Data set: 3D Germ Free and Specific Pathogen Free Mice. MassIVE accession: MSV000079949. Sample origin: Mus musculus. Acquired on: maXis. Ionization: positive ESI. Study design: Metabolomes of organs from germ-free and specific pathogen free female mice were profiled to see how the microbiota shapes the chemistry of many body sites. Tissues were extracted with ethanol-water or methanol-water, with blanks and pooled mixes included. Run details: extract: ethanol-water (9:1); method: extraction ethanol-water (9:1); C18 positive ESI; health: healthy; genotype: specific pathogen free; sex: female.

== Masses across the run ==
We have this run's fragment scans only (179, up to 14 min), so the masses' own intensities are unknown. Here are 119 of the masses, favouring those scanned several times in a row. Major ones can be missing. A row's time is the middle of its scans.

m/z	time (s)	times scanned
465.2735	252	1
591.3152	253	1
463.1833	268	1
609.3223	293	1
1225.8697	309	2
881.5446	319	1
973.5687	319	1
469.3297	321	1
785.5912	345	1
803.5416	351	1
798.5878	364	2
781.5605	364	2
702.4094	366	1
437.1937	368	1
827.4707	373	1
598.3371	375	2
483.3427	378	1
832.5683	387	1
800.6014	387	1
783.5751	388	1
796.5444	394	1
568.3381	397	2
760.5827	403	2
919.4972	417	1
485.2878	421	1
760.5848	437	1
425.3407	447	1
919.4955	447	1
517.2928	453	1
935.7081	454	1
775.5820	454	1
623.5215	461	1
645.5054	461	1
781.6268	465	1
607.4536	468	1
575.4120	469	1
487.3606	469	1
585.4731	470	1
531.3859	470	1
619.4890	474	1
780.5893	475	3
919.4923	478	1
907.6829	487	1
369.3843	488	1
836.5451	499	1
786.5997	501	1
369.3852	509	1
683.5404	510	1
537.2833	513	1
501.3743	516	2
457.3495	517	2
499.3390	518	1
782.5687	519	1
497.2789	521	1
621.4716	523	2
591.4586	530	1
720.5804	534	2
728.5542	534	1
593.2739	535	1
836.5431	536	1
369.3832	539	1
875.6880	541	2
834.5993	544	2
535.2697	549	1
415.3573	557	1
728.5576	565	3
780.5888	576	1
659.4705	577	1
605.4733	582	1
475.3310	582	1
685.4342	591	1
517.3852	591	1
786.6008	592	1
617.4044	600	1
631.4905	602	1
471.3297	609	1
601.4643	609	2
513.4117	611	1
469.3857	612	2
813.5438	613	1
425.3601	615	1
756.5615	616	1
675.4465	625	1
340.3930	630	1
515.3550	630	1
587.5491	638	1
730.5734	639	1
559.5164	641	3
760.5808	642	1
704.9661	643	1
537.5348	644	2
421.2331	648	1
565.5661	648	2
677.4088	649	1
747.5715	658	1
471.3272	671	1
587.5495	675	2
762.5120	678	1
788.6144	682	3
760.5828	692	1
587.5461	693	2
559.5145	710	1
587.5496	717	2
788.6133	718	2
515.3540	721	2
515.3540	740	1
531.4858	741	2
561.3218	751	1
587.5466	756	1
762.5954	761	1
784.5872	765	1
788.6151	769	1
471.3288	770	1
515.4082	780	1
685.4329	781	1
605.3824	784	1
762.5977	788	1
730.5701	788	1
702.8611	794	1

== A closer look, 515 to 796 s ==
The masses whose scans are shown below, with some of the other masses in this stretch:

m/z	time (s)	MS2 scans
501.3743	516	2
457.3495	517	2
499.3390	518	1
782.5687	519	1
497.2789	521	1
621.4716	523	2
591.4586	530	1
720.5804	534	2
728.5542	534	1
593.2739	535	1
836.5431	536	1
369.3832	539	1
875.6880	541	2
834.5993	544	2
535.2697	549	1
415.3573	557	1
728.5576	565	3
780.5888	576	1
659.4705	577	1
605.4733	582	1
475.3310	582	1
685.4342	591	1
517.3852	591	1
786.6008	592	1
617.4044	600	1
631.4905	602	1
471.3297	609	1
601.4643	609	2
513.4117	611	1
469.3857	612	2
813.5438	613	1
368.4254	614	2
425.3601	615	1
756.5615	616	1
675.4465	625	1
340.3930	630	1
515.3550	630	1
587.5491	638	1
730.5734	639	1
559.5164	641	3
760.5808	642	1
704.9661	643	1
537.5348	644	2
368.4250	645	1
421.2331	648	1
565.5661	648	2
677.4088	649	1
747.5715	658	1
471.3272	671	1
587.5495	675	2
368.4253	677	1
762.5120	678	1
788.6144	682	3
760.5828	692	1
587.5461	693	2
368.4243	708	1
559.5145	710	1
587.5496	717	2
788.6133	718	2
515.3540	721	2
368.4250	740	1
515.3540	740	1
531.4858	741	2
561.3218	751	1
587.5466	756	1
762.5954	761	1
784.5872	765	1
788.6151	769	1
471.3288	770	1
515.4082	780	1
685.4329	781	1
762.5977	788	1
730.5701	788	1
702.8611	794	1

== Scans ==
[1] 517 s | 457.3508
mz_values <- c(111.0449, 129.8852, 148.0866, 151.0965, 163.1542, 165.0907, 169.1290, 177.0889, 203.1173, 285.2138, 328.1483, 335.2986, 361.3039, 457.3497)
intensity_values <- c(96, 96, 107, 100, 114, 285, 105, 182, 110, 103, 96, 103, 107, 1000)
By mass alone: 148.0866 C8H10N3+, 111.0449 C6H7O2+.

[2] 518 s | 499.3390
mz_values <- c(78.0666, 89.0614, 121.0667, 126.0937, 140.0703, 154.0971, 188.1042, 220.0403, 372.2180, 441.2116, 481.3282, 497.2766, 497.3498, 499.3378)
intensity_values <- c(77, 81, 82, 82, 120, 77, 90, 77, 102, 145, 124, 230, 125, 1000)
Precursor loses H2O to 481.3282. By mass alone: 154.0971 C7H12N3O+.

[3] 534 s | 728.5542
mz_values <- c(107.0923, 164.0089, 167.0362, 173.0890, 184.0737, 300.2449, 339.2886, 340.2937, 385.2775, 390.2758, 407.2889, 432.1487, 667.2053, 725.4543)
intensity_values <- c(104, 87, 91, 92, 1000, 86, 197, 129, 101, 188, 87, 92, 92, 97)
The ion is best explained as C41H79NO7P+.
Peak assignments:
- m/z 390.2758 C20H41NO4P+
- m/z 385.2775 C28H35N+•
- m/z 339.2886 C21H39O3+
- m/z 184.0737 C5H15NO4P+

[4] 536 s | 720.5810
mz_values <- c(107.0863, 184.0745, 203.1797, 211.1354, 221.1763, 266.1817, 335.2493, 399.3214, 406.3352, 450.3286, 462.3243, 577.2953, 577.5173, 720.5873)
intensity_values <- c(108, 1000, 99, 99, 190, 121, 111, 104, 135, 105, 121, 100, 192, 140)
By mass alone: 107.0863 C8H11+.

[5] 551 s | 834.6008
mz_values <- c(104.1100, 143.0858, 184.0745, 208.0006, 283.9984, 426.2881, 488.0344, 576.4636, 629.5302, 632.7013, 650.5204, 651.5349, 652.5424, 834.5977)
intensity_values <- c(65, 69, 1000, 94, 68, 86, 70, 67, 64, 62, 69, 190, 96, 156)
Level 3: PC 40:6 | C48H84NO8P | [M+H]+.
Peak assignments:
- m/z 834.5977 precursor
- m/z 576.4636 C35H62NO5+
- m/z 208.0006 C5H7NO6P+
- m/z 143.0858 C11H11+

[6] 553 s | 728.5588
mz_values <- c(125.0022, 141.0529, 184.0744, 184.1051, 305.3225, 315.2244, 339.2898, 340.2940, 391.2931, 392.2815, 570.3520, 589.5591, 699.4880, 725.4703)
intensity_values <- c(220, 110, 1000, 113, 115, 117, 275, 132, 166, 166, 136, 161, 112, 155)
Tentative composition C41H79NO7P+.
Peak assignments:
- m/z 589.5591 C39H73O3+
- m/z 392.2815 C23H38NO4+
- m/z 339.2898 C21H39O3+
- m/z 184.0744 C5H15NO4P+

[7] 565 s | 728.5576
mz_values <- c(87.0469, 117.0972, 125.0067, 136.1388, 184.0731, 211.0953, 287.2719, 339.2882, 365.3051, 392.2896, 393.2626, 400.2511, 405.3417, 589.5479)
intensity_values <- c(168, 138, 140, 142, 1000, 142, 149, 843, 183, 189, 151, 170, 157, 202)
Tentative composition C41H79NO7P+.

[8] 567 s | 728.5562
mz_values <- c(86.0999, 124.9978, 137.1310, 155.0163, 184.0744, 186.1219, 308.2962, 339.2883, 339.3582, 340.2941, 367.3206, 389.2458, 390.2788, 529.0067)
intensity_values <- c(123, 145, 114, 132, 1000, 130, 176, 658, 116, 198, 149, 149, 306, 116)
Level 4: C41H79NO7P+.
Peak assignments:
- m/z 367.3206 C23H43O3+
- m/z 339.2883 C21H39O3+
- m/z 308.2962 C20H38NO+
- m/z 184.0744 C5H15NO4P+

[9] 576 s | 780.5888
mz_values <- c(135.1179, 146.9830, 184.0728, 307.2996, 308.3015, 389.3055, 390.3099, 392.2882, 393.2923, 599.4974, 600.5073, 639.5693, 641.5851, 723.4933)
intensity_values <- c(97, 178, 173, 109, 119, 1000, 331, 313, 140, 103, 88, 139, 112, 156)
Ion formula C45H83NO7P+; adduct and structure open.
Peak assignments:
- m/z 641.5851 C43H77O3+
- m/z 639.5693 C43H75O3+
- m/z 389.3055 C25H41O3+
- m/z 307.2996 C21H39O+
- m/z 184.0728 C5H15NO4P+

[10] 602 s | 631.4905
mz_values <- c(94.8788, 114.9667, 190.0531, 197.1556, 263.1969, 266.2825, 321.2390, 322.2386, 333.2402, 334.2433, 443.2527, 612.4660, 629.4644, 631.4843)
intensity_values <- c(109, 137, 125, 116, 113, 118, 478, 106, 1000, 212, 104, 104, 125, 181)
Tentative composition C37H68NaO6+.
Peak assignments:
- m/z 631.4843 precursor
- m/z 333.2402 C19H34NaO3+
- m/z 321.2390 C18H34NaO3+
- m/z 263.1969 C15H28NaO2+

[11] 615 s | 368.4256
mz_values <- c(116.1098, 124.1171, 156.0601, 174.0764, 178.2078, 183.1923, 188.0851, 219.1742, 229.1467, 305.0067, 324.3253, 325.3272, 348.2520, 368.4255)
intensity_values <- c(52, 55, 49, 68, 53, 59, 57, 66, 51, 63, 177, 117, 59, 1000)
Tentative composition C25H54N+. This scan alone may not settle the call.

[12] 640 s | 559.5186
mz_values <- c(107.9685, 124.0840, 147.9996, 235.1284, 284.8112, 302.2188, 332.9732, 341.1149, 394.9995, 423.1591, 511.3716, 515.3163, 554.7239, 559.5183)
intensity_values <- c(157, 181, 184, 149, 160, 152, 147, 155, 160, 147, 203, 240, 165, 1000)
Tentative composition C34H68N2NaO2+. Another ion of the same compound would help confirm this. Some main peaks are unassigned, so the spectrum may be mixed.

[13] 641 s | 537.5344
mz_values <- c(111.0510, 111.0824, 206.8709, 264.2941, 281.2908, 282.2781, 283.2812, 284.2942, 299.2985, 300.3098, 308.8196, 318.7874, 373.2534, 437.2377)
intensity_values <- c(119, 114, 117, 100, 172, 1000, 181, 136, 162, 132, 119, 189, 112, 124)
Tentative composition C34H69N2O2+. Some main peaks are unassigned, so the spectrum may be mixed.

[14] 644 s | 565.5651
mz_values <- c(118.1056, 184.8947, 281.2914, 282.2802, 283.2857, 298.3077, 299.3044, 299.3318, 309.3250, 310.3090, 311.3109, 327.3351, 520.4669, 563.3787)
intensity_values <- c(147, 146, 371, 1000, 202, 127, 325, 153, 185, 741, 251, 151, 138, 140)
Tentative composition C36H73N2O2+.

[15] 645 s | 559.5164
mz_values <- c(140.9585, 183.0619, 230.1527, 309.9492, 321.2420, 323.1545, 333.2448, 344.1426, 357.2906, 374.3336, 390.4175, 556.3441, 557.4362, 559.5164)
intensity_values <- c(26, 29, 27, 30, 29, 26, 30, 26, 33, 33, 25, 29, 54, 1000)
Tentative composition C34H68N2NaO2+. Another ion of the same compound would help confirm this.

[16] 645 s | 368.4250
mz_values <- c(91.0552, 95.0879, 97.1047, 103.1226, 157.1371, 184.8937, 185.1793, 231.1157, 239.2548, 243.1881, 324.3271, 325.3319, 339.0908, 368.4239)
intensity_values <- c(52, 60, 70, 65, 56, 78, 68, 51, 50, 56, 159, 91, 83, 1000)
Tentative composition C25H54N+. This scan alone may not settle the call.

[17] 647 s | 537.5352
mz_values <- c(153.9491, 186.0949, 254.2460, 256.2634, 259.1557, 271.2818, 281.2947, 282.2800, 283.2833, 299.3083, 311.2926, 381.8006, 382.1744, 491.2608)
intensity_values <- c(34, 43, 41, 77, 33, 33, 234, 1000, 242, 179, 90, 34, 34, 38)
C34H69N2O2+; most likely C34H68N2O2 as [M+H]+. No structure assigned. This scan alone may not settle the call.
Structure candidates for C34H68N2O2 [M+H]+, most likely first:
- N-[2-(hexadecanoylamino)ethyl]hexadecanamide, CCCCCCCCCCCCCCCC(=O)NCCNC(=O)CCCCCCCCCCCCCCC: 0.27
- 2-hexyl-N-[2-(2-hexyldecanoylamino)ethyl]decanamide, CCCCCCCCC(CCCCCC)C(=O)NCCNC(=O)C(CCCCCC)CCCCCCCC: 0.04
- other: 0.69
Peak assignments:
- m/z 311.2926 C20H39O2+
- m/z 282.2800 C18H36NO+
- m/z 281.2947 C18H37N2+
- m/z 256.2634 C16H34NO+

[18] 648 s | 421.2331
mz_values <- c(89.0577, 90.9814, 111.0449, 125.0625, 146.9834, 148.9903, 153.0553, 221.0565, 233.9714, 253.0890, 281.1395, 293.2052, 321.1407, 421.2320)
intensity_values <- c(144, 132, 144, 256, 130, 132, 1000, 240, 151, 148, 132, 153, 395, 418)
Tentative composition C22H33N2O6+.

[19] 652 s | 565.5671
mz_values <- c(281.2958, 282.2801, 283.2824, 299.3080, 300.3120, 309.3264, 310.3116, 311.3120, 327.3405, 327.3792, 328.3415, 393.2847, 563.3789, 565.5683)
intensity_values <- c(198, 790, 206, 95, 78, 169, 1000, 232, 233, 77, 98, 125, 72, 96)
Tentative composition C36H73N2O2+.
Structure candidates for C36H72N2O2 [M+H]+, most likely first:
- N-[2-(hexadecanoylamino)ethyl]octadecanamide, CCCCCCCCCCCCCCCCCC(=O)NCCNC(=O)CCCCCCCCCCCCCCC: 0.19
- N-[4-(hexadecanoylamino)butyl]hexadecanamide, CCCCCCCCCCCCCCCC(=O)NCCCCNC(=O)CCCCCCCCCCCCCCC: 0.15
- other: 0.66
Peak assignments:
- m/z 565.5683 precursor
- m/z 310.3116 C20H40NO+
- m/z 309.3264 C20H41N2+
- m/z 282.2801 C18H36NO+
- m/z 281.2958 C18H37N2+

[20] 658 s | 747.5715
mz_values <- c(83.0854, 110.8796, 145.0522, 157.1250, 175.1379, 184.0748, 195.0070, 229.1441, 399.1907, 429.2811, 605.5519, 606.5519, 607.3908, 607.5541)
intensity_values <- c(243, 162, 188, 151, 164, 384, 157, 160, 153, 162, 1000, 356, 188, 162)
Precursor loses C2H8NO4P to 606.5519. By mass alone: 83.0854 C6H11+.

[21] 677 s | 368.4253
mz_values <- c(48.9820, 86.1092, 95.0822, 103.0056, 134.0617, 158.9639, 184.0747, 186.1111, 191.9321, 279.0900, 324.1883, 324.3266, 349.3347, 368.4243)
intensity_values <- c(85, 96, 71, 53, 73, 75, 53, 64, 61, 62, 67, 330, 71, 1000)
Tentative composition C25H54N+. This scan alone may not settle the call.

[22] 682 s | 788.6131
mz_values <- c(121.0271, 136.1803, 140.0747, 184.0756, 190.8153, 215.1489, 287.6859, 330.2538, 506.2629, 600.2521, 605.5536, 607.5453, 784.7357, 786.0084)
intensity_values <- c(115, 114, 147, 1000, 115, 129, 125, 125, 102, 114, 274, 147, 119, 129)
Probably PC 36:1, C44H86NO8P, as [M+H]+.
Peak assignments:
- m/z 184.0756 C12H10NO+

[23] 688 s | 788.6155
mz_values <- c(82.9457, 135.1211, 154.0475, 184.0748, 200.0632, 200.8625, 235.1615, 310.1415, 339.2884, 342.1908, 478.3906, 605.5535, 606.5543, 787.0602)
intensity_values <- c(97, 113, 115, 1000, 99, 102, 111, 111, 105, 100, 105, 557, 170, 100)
PC 36:1, C44H86NO8P, [M+H]+; phosphatidylcholine by its class-specific fragments.
Peak assignments:
- m/z 478.3906 C29H52NO4+
- m/z 339.2884 C21H39O3+
- m/z 310.1415 C12H25NO6P+
- m/z 184.0748 C12H10NO+

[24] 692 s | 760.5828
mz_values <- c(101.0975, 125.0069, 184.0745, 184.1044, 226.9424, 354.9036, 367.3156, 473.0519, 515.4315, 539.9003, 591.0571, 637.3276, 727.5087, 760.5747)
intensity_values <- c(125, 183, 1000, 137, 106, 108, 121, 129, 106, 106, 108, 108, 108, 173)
C42H83NO8P+; most likely C42H82NO8P as [M+H]+. No structure assigned.

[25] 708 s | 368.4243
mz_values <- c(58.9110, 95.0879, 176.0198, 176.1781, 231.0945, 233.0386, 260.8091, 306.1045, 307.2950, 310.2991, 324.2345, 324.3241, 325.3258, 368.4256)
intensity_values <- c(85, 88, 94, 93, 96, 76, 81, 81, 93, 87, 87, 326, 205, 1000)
Tentative composition C25H54N+. This scan alone may not settle the call.

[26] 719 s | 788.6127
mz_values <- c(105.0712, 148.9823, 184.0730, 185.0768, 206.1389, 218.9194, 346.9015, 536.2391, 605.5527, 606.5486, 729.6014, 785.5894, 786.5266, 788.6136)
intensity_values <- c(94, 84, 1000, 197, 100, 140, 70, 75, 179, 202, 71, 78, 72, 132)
Level 3: PC 36:1 | C44H86NO8P | [M+H]+.
Peak assignments:
- m/z 788.6136 precursor
- m/z 606.5486 C38H72NO4+
- m/z 206.1389 C9H20NO4+
- m/z 184.0730 C5H15NO4P+

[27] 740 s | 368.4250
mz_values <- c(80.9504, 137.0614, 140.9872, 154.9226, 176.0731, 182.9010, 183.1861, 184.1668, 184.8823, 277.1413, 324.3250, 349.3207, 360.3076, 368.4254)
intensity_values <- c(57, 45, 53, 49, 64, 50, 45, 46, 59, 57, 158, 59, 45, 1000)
Tentative composition C25H54N+. This scan alone may not settle the call.

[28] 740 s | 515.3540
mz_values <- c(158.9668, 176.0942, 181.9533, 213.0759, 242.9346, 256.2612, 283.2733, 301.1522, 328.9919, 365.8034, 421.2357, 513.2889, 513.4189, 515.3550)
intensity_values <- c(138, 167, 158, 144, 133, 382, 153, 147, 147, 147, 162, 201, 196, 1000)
No confident match or formula.

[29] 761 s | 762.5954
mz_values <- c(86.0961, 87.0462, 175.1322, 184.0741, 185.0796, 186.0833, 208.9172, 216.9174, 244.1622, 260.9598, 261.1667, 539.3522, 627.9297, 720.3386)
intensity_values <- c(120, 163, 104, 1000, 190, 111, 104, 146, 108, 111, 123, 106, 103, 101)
Level 3: PC 34:0 | C42H84NO8P | [M+H]+. Sum composition; the individual chains are not resolved.
Peak assignments:
- m/z 184.0741 C5H15NO4P+
- m/z 175.1322 C9H19O3+
- m/z 86.0961 C5H12N+

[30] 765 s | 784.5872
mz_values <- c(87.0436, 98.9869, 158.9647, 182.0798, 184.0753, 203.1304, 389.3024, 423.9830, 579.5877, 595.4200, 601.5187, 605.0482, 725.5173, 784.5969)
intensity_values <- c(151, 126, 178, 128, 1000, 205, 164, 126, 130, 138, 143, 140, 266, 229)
Precursor loses C3H9N to 725.5173. By mass alone: 87.0436 C4H7O2+.

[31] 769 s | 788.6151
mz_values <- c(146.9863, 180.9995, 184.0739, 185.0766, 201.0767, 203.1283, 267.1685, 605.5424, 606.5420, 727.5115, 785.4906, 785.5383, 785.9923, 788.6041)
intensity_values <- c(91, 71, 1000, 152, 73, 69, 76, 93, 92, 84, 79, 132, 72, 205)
C44H87NO8P+; most likely C44H86NO8P as [M+H]+. No structure assigned. Class: Glycerophospholipids.
Peak assignments:
- m/z 606.5420 C38H72NO4+
- m/z 203.1283 C10H19O4+
- m/z 201.0767 C9H13O5+
- m/z 184.0739 C5H15NO4P+

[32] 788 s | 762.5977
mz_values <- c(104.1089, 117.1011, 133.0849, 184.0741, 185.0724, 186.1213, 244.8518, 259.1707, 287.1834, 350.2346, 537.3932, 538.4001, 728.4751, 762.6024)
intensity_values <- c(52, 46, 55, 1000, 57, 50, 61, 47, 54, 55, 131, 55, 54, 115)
[M+H]+ of PC 34:0, C42H84NO8P (rule-based lipid annotation).
Peak assignments:
- m/z 762.6024 precursor
- m/z 537.3932 C28H58O7P+
- m/z 350.2346 C20H32NO4+
- m/z 259.1707 C17H23O2+
- m/z 184.0741 C5H15NO4P+

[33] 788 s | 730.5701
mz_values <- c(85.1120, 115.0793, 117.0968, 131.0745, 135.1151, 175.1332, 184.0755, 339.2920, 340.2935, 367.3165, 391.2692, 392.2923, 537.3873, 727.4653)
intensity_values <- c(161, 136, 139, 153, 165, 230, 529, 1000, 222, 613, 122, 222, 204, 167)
Tentative composition C41H81NO7P+.
Peak assignments:
- m/z 392.2923 C20H43NO4P+
- m/z 339.2920 C24H37N+•
- m/z 184.0755 C12H10NO+
- m/z 175.1332 C9H19O3+

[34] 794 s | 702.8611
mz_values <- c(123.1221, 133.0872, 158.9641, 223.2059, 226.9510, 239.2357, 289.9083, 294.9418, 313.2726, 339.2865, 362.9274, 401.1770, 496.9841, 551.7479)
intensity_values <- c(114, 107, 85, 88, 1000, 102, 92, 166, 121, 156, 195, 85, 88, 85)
Likely salt cluster ion. This scan alone may not settle the call.

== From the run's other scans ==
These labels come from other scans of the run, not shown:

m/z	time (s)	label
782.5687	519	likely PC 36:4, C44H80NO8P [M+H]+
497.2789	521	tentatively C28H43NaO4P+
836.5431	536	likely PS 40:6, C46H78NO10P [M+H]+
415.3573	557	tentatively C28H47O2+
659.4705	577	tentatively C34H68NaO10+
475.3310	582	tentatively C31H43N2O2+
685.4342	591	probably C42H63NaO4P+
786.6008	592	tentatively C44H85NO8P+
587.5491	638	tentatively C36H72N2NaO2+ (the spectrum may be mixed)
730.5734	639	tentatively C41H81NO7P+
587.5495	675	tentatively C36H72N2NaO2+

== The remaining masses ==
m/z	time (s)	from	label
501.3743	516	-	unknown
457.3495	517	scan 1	unknown
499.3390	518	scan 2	unknown
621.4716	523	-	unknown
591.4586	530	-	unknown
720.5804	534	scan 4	unknown
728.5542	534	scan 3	C41H79NO7P+
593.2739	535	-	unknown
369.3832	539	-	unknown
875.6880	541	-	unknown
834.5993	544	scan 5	PC 40:6, C48H84NO8P [M+H]+
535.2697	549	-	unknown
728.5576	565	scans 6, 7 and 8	tentatively C41H79NO7P+
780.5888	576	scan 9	C45H83NO7P+
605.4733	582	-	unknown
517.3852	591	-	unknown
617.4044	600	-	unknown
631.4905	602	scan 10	tentatively C37H68NaO6+
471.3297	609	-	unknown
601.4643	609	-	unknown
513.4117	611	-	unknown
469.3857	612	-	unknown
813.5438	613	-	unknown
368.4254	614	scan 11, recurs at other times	tentatively C25H54N+ (perhaps background, or a peak's tail)
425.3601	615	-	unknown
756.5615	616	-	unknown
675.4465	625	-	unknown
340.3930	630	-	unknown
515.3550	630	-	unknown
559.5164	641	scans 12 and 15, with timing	probably [M+Na]+ of the molecule that gives 537.5348 (C34H68N2O2)
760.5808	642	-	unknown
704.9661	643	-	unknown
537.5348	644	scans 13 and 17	probably C34H68N2O2 [M+H]+
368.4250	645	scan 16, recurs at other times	tentatively C25H54N+ (perhaps background, or a peak's tail)
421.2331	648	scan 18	tentatively C22H33N2O6+
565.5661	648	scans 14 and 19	tentatively C36H73N2O2+
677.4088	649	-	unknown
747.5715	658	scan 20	unknown
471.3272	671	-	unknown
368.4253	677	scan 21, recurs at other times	tentatively C25H54N+ (perhaps background, or a peak's tail)
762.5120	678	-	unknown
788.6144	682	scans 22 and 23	likely PC 36:1, C44H86NO8P [M+H]+
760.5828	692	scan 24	probably C42H82NO8P [M+H]+
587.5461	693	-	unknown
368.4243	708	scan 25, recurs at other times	tentatively C25H54N+ (perhaps background, or a peak's tail)
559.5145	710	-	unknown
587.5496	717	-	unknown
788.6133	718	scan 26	PC 36:1, C44H86NO8P [M+H]+
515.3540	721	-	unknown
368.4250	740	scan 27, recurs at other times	tentatively C25H54N+ (perhaps background, or a peak's tail)
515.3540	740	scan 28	unknown
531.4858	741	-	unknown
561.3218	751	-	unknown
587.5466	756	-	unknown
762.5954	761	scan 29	PC 34:0, C42H84NO8P [M+H]+
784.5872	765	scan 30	unknown
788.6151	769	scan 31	probably C44H86NO8P [M+H]+
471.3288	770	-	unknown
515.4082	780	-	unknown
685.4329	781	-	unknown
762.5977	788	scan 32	PC 34:0, C42H84NO8P [M+H]+
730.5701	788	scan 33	tentatively C41H81NO7P+
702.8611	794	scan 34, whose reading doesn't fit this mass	unknown

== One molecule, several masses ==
- At 644 s, 2 masses probably come from one molecule, C34H68N2O2: 537.5348 [M+H]+ and 559.5164 [M+Na]+.